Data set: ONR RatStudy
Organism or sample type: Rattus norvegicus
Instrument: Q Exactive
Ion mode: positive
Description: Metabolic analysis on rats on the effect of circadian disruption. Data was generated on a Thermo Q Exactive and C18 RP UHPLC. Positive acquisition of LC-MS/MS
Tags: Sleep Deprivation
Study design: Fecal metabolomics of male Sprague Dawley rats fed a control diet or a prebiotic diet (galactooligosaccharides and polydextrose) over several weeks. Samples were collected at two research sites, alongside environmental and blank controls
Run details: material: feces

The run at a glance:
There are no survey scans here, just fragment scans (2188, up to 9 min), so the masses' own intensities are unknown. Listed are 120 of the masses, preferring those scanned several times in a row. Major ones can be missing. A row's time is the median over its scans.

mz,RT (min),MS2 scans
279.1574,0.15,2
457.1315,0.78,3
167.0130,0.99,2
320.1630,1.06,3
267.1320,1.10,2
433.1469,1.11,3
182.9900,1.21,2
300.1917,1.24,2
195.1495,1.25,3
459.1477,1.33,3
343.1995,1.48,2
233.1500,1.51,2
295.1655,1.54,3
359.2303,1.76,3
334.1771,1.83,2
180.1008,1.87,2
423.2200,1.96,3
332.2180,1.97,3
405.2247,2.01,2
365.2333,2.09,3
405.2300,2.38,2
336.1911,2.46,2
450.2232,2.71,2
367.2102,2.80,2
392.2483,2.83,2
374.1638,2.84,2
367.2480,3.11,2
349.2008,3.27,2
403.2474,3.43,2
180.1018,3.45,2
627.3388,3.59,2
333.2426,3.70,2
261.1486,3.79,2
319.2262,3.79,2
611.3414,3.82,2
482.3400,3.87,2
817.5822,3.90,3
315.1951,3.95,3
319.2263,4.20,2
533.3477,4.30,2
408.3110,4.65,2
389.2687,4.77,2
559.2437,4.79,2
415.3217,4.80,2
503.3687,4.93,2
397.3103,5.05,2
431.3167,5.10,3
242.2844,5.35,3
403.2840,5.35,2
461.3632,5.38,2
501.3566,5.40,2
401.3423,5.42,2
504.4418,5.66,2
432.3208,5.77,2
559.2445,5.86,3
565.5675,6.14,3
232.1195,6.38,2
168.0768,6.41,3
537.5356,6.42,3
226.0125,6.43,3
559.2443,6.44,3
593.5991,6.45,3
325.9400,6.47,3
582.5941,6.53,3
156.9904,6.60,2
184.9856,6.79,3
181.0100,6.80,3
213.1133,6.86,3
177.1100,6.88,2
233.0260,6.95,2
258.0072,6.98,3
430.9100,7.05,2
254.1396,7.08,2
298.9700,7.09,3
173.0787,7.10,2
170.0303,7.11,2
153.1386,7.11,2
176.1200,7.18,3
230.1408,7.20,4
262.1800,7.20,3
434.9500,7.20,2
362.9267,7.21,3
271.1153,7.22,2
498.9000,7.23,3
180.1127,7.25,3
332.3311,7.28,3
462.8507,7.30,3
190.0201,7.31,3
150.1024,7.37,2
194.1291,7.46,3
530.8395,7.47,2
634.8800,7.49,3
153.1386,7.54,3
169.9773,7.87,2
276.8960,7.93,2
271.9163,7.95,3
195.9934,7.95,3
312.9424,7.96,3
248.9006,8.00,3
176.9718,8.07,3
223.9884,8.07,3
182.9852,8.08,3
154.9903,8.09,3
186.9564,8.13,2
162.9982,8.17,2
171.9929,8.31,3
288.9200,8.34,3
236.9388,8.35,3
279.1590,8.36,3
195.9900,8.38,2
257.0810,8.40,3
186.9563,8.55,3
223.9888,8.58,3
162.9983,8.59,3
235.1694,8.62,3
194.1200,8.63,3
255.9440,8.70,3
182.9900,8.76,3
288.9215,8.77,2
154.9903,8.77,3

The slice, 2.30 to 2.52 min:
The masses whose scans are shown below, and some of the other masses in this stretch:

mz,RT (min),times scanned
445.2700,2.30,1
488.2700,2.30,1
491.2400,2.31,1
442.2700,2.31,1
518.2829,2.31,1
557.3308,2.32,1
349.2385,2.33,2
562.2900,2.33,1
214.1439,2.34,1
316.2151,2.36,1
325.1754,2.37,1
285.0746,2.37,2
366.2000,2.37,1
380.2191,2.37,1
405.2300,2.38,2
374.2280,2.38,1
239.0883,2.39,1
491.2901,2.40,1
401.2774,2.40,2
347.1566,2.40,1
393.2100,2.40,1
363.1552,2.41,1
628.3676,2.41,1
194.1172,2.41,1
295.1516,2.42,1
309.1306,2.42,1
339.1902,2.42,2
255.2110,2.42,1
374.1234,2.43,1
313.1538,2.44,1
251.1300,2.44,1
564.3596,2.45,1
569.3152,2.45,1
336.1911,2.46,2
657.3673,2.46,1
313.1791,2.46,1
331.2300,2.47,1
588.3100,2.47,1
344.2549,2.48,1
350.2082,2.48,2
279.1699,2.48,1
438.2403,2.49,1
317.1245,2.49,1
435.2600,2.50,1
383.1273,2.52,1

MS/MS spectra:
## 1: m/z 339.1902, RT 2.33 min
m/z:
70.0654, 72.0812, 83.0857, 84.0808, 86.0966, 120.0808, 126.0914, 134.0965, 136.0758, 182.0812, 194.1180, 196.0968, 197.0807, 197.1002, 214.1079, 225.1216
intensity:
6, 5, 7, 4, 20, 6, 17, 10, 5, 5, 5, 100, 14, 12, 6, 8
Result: Best ion formula, uncertain: C17H27N2O5+. This scan alone may not settle the call. (p = 0.55).
Peak assignments: m/z 70.0654 C4H8N+; m/z 72.0812 C4H10N+; m/z 83.0857 C6H11+; m/z 84.0808 C5H10N+; m/z 86.0966 C5H12N+; m/z 120.0808 C8H10N+; m/z 126.0914 C7H12NO+; m/z 134.0965 C9H12N+; m/z 136.0758 C8H10NO+; m/z 182.0812 C9H12NO3+; m/z 194.1180 C11H16NO2+; m/z 196.0968 C10H14NO3+; m/z 197.0807 C10H13O4+; m/z 214.1079 C10H16NO4+

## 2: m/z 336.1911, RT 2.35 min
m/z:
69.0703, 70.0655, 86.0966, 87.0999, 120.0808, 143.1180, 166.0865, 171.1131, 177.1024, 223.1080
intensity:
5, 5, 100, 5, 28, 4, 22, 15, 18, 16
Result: [M+H]+ of C17H25N3O4; a weak lead is Ile-Gly-Phe, CCC(C)C(N)C(=O)NCC(=O)NC(Cc1ccccc1)C(=O)O or something close to it. (p = 0.60). Class: Polypeptides.
Peak assignments: m/z 69.0703 C5H9+; m/z 70.0655 C4H8N+; m/z 86.0966 C5H12N+; m/z 120.0808 C8H10N+; m/z 143.1180 C7H15N2O+; m/z 166.0865 C9H12NO2+; m/z 171.1131 C8H15N2O2+; m/z 177.1024 C10H13N2O+; m/z 223.1080 C11H15N2O3+

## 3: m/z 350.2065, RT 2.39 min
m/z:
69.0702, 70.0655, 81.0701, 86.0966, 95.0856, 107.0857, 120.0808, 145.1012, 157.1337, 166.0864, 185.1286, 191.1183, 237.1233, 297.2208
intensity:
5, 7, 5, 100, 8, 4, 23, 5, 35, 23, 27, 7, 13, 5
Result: [M+H]+ of C18H27N3O4; a weak lead is Ile-Ala-Phe, CCC(C)C(N)C(=O)NC(C)C(=O)NC(Cc1ccccc1)C(=O)O or something close to it. (p = 0.70).
Peak assignments: m/z 69.0702 C5H9+; m/z 70.0655 C4H8N+; m/z 81.0701 C6H9+; m/z 86.0966 C5H12N+; m/z 95.0856 C7H11+; m/z 107.0857 C8H11+; m/z 120.0808 C8H10N+; m/z 145.1012 C11H13+; m/z 157.1337 C8H17N2O+; m/z 166.0864 C9H12NO2+; m/z 185.1286 C9H17N2O2+; m/z 191.1183 C11H15N2O+; m/z 237.1233 C12H17N2O3+

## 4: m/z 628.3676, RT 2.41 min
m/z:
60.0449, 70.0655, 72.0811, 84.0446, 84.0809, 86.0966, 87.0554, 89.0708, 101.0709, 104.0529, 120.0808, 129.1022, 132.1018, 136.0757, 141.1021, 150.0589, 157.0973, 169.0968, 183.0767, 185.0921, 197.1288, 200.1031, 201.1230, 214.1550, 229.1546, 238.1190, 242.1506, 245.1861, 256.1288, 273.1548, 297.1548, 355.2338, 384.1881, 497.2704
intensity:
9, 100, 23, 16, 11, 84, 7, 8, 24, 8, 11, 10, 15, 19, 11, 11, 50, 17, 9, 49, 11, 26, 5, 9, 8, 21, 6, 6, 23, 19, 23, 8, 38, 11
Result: C28H50N7O9+; most likely C28H49N7O9 as [M+H]+. No structure assigned. (p = 0.94).
Peak assignments: m/z 60.0449 C2H6NO+; m/z 70.0655 C4H8N+; m/z 72.0811 C4H10N+; m/z 84.0446 C4H6NO+; m/z 84.0809 C5H10N+; m/z 86.0966 C5H12N+; m/z 87.0554 C3H7N2O+; m/z 89.0708 C3H9N2O+; m/z 101.0709 C4H9N2O+; m/z 120.0808 C8H10N+; m/z 129.1022 C6H13N2O+; m/z 132.1018 C6H14NO2+; m/z 136.0757 C8H10NO+; m/z 141.1021 C7H13N2O+; m/z 157.0973 C7H13N2O2+; m/z 169.0968 C8H13N2O2+; m/z 183.0767 C8H11N2O3+; m/z 185.0921 C8H13N2O3+; m/z 197.1288 C10H17N2O2+; m/z 200.1031 C8H14N3O3+; m/z 201.1230 C9H17N2O3+; m/z 214.1550 C10H20N3O2+; m/z 229.1546 C11H21N2O3+; m/z 238.1190 C11H16N3O3+; m/z 242.1506 C11H20N3O3+; m/z 245.1861 C12H25N2O3+; m/z 256.1288 C11H18N3O4+; m/z 384.1881 C16H26N5O6+; m/z 497.2704 C22H37N6O7+

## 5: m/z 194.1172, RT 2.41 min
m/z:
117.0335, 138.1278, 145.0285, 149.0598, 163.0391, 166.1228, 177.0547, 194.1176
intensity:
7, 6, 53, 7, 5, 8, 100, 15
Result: The ion is C11H16NO2+. This scan alone may not settle the call. Some main peaks are unassigned, so the spectrum may be mixed.

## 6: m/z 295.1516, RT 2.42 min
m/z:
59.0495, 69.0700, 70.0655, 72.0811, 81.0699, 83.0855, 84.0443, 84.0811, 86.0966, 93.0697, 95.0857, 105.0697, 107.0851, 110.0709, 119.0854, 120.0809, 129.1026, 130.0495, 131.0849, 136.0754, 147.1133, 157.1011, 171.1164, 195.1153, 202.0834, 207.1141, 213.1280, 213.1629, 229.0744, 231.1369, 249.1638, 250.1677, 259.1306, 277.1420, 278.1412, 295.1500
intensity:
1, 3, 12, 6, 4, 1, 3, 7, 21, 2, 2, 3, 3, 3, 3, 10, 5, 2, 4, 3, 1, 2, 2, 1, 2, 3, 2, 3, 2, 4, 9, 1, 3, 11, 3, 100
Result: Neutral losses: H2O to 277.1420, 2 H2O to 259.1306. Low-mass fragments fit 171.1164 C13H15+, 157.1011 C12H13+, 131.0849 C10H11+, 130.0495 C5H8NO3+, 129.1026 C6H13N2O+, 120.0809 C8H10N+, 119.0854 C9H11+, 110.0709 C5H8N3+, 107.0851 C8H11+, 105.0697 C8H9+, 95.0857 C7H11+, 93.0697 C7H9+, 86.0966 C5H12N+, 84.0811 C5H10N+, 84.0443 C4H6NO+, 83.0855 C6H11+, 81.0699 C6H9+, 72.0811 C4H10N+, 70.0655 C4H8N+, 69.0700 C5H9+, 59.0495 C3H7O+. Candidate ion formulas, none certain: C12H19N6O3+, score 0.31. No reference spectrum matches.

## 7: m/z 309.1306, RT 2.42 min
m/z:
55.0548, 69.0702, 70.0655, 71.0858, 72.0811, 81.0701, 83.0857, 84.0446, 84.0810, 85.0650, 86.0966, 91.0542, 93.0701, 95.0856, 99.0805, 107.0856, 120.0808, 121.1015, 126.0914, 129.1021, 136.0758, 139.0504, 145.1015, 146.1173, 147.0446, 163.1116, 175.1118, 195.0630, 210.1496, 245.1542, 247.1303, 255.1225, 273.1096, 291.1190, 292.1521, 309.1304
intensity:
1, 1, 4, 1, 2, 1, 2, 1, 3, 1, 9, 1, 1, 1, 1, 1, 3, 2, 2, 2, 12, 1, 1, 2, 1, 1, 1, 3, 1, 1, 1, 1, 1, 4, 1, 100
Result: Candidate ion formulas, none certain: C12H17N6O4+, score 0.76; C11H21N2O8+, score 0.11. Top candidate: [M+H]+ of C12H16N6O4. If C12H17N6O4+: peaks explained: 291.1190 C12H15N6O3+, 273.1096 C12H13N6O2+, 247.1303 C11H15N6O+, 195.0630 C6H7N6O2+, 139.0504 C6H7N2O2+, 136.0758 C8H10NO+, 129.1021 C6H13N2O+, 126.0914 C7H12NO+, 120.0808 C8H10N+, 107.0856 C8H11+, 99.0805 C6H11O+, 95.0856 C7H11+, 93.0701 C7H9+, 91.0542 C7H7+, 86.0966 C5H12N+, 85.0650 C5H9O+, 84.0810 C5H10N+, 84.0446 C4H6NO+, 83.0857 C6H11+, 81.0701 C6H9+, 72.0811 C4H10N+, 71.0858 C5H11+, 70.0655 C4H8N+, 69.0702 C5H9+, 55.0548 C4H7+. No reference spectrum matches.

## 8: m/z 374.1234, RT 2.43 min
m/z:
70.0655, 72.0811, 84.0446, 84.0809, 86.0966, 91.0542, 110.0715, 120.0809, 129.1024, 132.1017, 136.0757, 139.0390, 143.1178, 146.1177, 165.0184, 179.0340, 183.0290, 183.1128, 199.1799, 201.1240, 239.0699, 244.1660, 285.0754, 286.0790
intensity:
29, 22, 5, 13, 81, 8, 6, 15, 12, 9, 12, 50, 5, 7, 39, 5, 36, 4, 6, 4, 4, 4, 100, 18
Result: Best ion formula, uncertain: C19H20NO7+. (p = 0.76).
Peak assignments: m/z 70.0655 C4H8N+; m/z 72.0811 C4H10N+; m/z 84.0446 C4H6NO+; m/z 84.0809 C5H10N+; m/z 86.0966 C5H12N+; m/z 91.0542 C7H7+; m/z 120.0809 C8H10N+; m/z 136.0757 C8H10NO+; m/z 139.0390 C7H7O3+; m/z 165.0184 C8H5O4+; m/z 179.0340 C9H7O4+; m/z 183.0290 C8H7O5+; m/z 239.0699 C15H11O3+; m/z 285.0754 C16H13O5+ (loss of C3H7NO2)

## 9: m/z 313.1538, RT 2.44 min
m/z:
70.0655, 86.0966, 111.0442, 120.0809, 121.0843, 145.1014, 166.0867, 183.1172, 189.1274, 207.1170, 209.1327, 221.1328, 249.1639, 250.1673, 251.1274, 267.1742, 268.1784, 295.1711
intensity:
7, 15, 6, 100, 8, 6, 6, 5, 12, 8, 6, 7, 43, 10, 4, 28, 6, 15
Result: Phe-Phe, NC(Cc1ccccc1)C(=O)NC(Cc1ccccc1)C(=O)O or a close isomer (C18H20N2O3, [M+H]+). (p = 0.97).
Peak assignments: m/z 70.0655 C4H8N+; m/z 86.0966 C5H12N+; m/z 111.0442 C6H7O2+; m/z 120.0809 C8H10N+; m/z 145.1014 C11H13+; m/z 166.0867 C9H12NO2+; m/z 183.1172 C14H15+; m/z 189.1274 C13H17O+; m/z 207.1170 C16H15+; m/z 209.1327 C16H17+; m/z 221.1328 C17H17+ (loss of CH4N2O3)

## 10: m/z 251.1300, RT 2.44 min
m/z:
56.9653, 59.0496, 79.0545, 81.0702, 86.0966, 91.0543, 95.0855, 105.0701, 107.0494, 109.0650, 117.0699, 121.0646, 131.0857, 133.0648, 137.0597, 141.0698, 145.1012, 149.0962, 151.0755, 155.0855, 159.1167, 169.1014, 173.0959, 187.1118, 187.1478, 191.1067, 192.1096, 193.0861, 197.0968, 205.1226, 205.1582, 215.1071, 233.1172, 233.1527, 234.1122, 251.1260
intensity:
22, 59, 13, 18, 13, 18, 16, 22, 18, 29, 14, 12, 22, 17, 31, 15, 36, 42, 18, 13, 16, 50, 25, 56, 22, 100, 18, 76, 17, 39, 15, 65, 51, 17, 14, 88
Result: Low-mass fragments fit 159.1167 C12H15+, 145.1012 C11H13+, 131.0857 C10H11+, 117.0699 C9H9+, 109.0650 C7H9O+, 107.0494 C7H7O+, 105.0701 C8H9+, 95.0855 C7H11+, 91.0543 C7H7+, 86.0966 C5H12N+, 81.0702 C6H9+, 79.0545 C6H7+, 59.0496 C3H7O+. No formula scored well. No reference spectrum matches.

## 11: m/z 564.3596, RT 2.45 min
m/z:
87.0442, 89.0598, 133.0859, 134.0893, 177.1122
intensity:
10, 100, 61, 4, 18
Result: [M+NH4]+ of dodecaethylene glycol (C24H50O13); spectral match. OCCOCCOCCOCCOCCOCCOCCOCCOCCOCCOCCOCCO.
Peak assignments: m/z 87.0442 C4H7O2+; m/z 89.0598 C4H9O2+ (piece *CCOCCO); m/z 133.0859 C6H13O3+ (piece *CCOCCOCCO); m/z 177.1122 C8H17O4+ (piece *CCOCCOCCOCCO)

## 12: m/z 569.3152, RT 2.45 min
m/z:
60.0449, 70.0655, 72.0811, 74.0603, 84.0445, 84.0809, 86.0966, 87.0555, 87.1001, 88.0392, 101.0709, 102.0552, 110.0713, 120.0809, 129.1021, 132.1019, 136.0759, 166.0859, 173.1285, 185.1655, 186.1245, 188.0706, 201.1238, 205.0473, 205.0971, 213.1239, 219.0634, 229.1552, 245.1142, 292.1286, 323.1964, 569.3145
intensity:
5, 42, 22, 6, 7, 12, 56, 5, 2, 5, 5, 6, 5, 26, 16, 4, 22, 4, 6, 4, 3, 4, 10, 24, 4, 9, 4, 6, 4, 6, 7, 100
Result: Comes out with scan 11, and together they fit one molecule, C24H50O13, as [M+NH4]+ there and [M+Na]+ here. From this scan alone: Low-mass fragments fit 120.0809 C8H10N+, 102.0552 C4H8NO2+, 101.0709 C4H9N2O+, 88.0392 C3H6NO2+, 87.0555 C3H7N2O+, 86.0966 C5H12N+, 84.0809 C5H10N+, 84.0445 C4H6NO+, 74.0603 C3H8NO+, 72.0811 C4H10N+, 70.0655 C4H8N+, 60.0449 C2H6NO+. No formula scored well. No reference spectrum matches.

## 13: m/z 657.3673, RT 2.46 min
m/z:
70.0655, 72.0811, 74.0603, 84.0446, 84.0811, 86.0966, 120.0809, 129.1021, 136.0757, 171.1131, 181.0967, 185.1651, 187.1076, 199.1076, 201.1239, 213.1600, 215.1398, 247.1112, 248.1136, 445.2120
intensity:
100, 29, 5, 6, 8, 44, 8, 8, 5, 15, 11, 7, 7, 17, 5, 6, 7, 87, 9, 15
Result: Low-mass fragments fit 120.0809 C8H10N+, 86.0966 C5H12N+, 84.0811 C5H10N+, 84.0446 C4H6NO+, 74.0603 C3H8NO+, 72.0811 C4H10N+, 70.0655 C4H8N+. No formula scored well. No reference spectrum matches.

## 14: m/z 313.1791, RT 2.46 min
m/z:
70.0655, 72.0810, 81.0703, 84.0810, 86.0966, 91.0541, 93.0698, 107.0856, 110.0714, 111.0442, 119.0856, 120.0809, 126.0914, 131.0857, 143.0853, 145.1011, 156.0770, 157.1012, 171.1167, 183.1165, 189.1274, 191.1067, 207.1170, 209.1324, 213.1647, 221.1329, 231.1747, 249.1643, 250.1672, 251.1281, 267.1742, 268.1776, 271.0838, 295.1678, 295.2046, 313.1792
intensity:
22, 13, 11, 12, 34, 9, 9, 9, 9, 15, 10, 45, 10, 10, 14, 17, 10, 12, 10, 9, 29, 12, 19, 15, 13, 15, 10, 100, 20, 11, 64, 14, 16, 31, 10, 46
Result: Neutral losses: H2O to 295.1678, CH2O2 to 267.1742, CH2O2 + H2O to 249.1643. Low-mass fragments fit 171.1167 C13H15+, 157.1012 C12H13+, 145.1011 C11H13+, 143.0853 C11H11+, 131.0857 C10H11+, 120.0809 C8H10N+, 119.0856 C9H11+, 107.0856 C8H11+, 93.0698 C7H9+, 91.0541 C7H7+, 86.0966 C5H12N+, 84.0810 C5H10N+, 81.0703 C6H9+, 72.0810 C4H10N+, 70.0655 C4H8N+. No formula scored well. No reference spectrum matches.

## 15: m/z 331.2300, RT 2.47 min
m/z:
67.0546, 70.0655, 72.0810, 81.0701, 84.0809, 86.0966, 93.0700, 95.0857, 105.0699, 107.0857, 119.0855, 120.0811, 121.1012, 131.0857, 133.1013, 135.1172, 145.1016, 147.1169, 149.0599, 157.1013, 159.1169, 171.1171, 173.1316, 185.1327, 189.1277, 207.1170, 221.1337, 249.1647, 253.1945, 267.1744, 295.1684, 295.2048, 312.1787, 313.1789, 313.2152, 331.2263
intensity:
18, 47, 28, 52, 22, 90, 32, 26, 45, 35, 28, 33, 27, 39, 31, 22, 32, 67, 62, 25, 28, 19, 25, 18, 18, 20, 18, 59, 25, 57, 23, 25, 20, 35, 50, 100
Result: Low-mass fragments fit 131.0857 C10H11+, 121.1012 C9H13+, 120.0811 C8H10N+, 119.0855 C9H11+, 107.0857 C8H11+, 105.0699 C8H9+, 95.0857 C7H11+, 93.0700 C7H9+, 86.0966 C5H12N+, 84.0809 C5H10N+, 81.0701 C6H9+, 72.0810 C4H10N+, 70.0655 C4H8N+, 67.0546 C5H7+. No formula scored well. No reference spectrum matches.

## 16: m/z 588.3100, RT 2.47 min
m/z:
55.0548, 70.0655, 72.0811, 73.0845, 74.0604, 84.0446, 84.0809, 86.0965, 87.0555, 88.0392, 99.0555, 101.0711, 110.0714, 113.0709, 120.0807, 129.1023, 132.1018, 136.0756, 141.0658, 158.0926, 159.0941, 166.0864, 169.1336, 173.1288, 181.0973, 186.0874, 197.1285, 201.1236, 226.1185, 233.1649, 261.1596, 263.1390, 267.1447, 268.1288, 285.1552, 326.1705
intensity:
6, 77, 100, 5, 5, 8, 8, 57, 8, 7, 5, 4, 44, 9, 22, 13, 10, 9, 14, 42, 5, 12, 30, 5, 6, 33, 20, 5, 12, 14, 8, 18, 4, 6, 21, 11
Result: Low-mass fragments fit 141.0658 C6H9N2O2+, 120.0807 C8H10N+, 113.0709 C5H9N2O+, 99.0555 C4H7N2O+, 88.0392 C3H6NO2+, 87.0555 C3H7N2O+, 86.0965 C5H12N+, 84.0809 C5H10N+, 84.0446 C4H6NO+, 74.0604 C3H8NO+, 72.0811 C4H10N+, 70.0655 C4H8N+, 55.0548 C4H7+. No formula scored well. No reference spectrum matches.

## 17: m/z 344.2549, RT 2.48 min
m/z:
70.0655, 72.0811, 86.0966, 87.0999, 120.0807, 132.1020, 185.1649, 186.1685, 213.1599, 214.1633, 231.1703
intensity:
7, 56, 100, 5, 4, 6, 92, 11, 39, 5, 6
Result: C17H34N3O4+; most likely C17H33N3O4 as [M+H]+. No structure assigned. (p = 0.99).
Ranked candidates for C17H33N3O4 [M+H]+: Val-Ile-Ile, CCC(C)C(NC(=O)C(NC(=O)C(N)C(C)C)C(C)CC)C(=O)O 0.06; Val-Ile-Leu, CCC(C)C(NC(=O)C(N)C(C)C)C(=O)NC(CC(C)C)C(=O)O 0.04; Val-Leu-Ile, CCC(C)C(NC(=O)C(CC(C)C)NC(=O)C(N)C(C)C)C(=O)O 0.03; not listed 0.87
Peak assignments: m/z 70.0655 C4H8N+; m/z 72.0811 C4H10N+; m/z 86.0966 C5H12N+; m/z 120.0807 C8H10N+; m/z 132.1020 C6H14NO2+; m/z 185.1649 C10H21N2O+; m/z 213.1599 C11H21N2O2+; m/z 231.1703 C11H23N2O3+

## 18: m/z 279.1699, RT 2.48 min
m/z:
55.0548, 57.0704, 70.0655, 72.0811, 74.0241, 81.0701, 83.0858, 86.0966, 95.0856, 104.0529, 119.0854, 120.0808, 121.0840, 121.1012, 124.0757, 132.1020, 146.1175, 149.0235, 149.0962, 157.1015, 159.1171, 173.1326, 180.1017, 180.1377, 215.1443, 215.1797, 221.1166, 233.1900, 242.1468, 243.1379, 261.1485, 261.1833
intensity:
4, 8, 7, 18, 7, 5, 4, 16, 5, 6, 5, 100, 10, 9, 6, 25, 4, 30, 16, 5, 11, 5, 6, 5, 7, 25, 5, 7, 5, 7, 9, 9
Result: [M+H]+ of C15H22N2O3; a weak lead is Phenylalanylisoleucine, CCC(C)C(NC(=O)C(N)Cc1ccccc1)C(=O)O or something close to it. (p = 0.56). Class: Carboxylic acids and derivatives.
Peak assignments: m/z 55.0548 C4H7+; m/z 57.0704 C4H9+; m/z 70.0655 C4H8N+; m/z 72.0811 C4H10N+; m/z 74.0241 C2H4NO2+; m/z 81.0701 C6H9+; m/z 83.0858 C6H11+; m/z 86.0966 C5H12N+; m/z 95.0856 C7H11+; m/z 119.0854 C9H11+; m/z 120.0808 C8H10N+; m/z 121.1012 C9H13+; m/z 124.0757 C7H10NO+; m/z 132.1020 C6H14NO2+; m/z 146.1175 C7H16NO2+; m/z 149.0235 C8H5O3+; m/z 149.0962 C10H13O+; m/z 157.1015 C12H13+; m/z 159.1171 C12H15+; m/z 173.1326 C13H17+; m/z 180.1017 C10H14NO2+ (loss of C5H9NO); m/z 180.1377 C11H18NO+ (loss of C4H5NO2); m/z 221.1166 C13H17O3+ (loss of C2H6N2)

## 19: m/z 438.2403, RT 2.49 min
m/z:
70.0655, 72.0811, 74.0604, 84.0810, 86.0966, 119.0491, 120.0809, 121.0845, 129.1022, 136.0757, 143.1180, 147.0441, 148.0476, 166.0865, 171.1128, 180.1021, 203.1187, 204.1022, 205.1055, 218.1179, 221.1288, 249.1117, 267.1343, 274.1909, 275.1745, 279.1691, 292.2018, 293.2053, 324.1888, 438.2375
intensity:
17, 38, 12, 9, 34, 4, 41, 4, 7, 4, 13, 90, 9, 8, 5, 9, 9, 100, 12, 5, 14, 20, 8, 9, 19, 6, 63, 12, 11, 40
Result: [M+H]+ of C25H31N3O4; a weak lead is Dicoumaroyl Spermidine, O=C(C=Cc1ccc(O)cc1)NCCCCNCCCNC(=O)C=Cc1ccc(O)cc1 or something close to it. (p = 0.60).
Ranked candidates for C25H31N3O4 [M+H]+: Dicoumaroyl Spermidine, O=C(C=Cc1ccc(O)cc1)NCCCCNCCCNC(=O)C=Cc1ccc(O)cc1 0.50; O=C1CC(c2ccc(O)cc2)NCCCN(C(=O)C=Cc2ccc(O)cc2)CCCCN1 0.09; O=C1CC(c2ccc(O)cc2)NCCCCN(C(=O)C=Cc2ccc(O)cc2)CCCN1 (in silico) 0.03; not listed 0.38
Peak assignments: m/z 70.0655 C4H8N+; m/z 72.0811 C4H10N+; m/z 74.0604 C3H8NO+; m/z 84.0810 C5H10N+; m/z 86.0966 C5H12N+; m/z 119.0491 C8H7O+; m/z 120.0809 C8H10N+; m/z 129.1022 C6H13N2O+; m/z 136.0757 C8H10NO+; m/z 143.1180 C7H15N2O+; m/z 147.0441 C9H7O2+; m/z 166.0865 C9H12NO2+; m/z 171.1128 C8H15N2O2+; m/z 180.1021 C10H14NO2+; m/z 203.1187 C12H15N2O+; m/z 204.1022 C12H14NO2+; m/z 218.1179 C13H16NO2+; m/z 221.1288 C12H17N2O2+; m/z 249.1117 C14H17O4+; m/z 267.1343 C13H19N2O4+; m/z 274.1909 C16H24N3O+; m/z 275.1745 C16H23N2O2+; m/z 279.1691 C15H23N2O3+; m/z 292.2018 C16H26N3O2+; m/z 438.2375 C25H32N3O4+ precursor

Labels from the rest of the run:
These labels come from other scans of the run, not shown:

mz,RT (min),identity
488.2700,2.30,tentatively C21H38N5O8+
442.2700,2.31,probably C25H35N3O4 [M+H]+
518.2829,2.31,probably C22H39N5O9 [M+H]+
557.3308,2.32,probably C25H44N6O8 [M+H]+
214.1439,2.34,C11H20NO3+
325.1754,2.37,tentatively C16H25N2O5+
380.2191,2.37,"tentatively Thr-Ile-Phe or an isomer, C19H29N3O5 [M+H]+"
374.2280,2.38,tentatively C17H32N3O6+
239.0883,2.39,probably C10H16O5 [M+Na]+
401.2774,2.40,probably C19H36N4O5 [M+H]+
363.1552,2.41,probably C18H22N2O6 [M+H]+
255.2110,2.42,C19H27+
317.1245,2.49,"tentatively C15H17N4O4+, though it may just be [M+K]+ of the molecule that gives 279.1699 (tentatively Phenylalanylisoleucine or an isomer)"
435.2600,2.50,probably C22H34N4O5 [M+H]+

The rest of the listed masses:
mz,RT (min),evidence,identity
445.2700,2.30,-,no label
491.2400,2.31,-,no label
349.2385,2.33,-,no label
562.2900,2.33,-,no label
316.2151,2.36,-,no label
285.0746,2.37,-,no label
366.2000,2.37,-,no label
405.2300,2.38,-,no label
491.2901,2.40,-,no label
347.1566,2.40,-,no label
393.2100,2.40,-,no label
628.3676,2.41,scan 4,probably C28H49N7O9 [M+H]+
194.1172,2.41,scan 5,probably C11H16NO2+ (the spectrum may be mixed)
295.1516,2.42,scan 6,no label
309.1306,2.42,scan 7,no label
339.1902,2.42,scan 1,tentatively C17H27N2O5+
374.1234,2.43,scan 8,tentatively C19H20NO7+
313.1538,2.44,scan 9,"Phe-Phe or an isomer, C18H20N2O3 [M+H]+"
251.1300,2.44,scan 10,no label
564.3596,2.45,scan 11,"putatively dodecaethylene glycol, C24H50O13 [M+NH4]+, usually a lab contaminant"
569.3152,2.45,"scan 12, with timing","probably [M+Na]+ of the molecule that gives 564.3596 (putatively dodecaethylene glycol), usually a lab contaminant"
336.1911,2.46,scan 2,"tentatively Ile-Gly-Phe or an isomer, C17H25N3O4 [M+H]+"
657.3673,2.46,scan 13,no label
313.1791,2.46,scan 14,no label
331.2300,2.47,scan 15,no label
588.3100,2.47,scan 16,no label
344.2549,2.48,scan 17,probably C17H33N3O4 [M+H]+
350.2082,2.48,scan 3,"tentatively Ile-Ala-Phe or an isomer, C18H27N3O4 [M+H]+"
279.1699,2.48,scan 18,"tentatively Phenylalanylisoleucine or an isomer, C15H22N2O3 [M+H]+"
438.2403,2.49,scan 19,"tentatively Dicoumaroyl Spermidine or an isomer, C25H31N3O4 [M+H]+"
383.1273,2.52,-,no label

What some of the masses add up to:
- At 2.45 min, 2 masses probably come from one molecule, putatively dodecaethylene glycol (C24H50O13), usually a lab contaminant: 564.3596 [M+NH4]+ and 569.3152 [M+Na]+.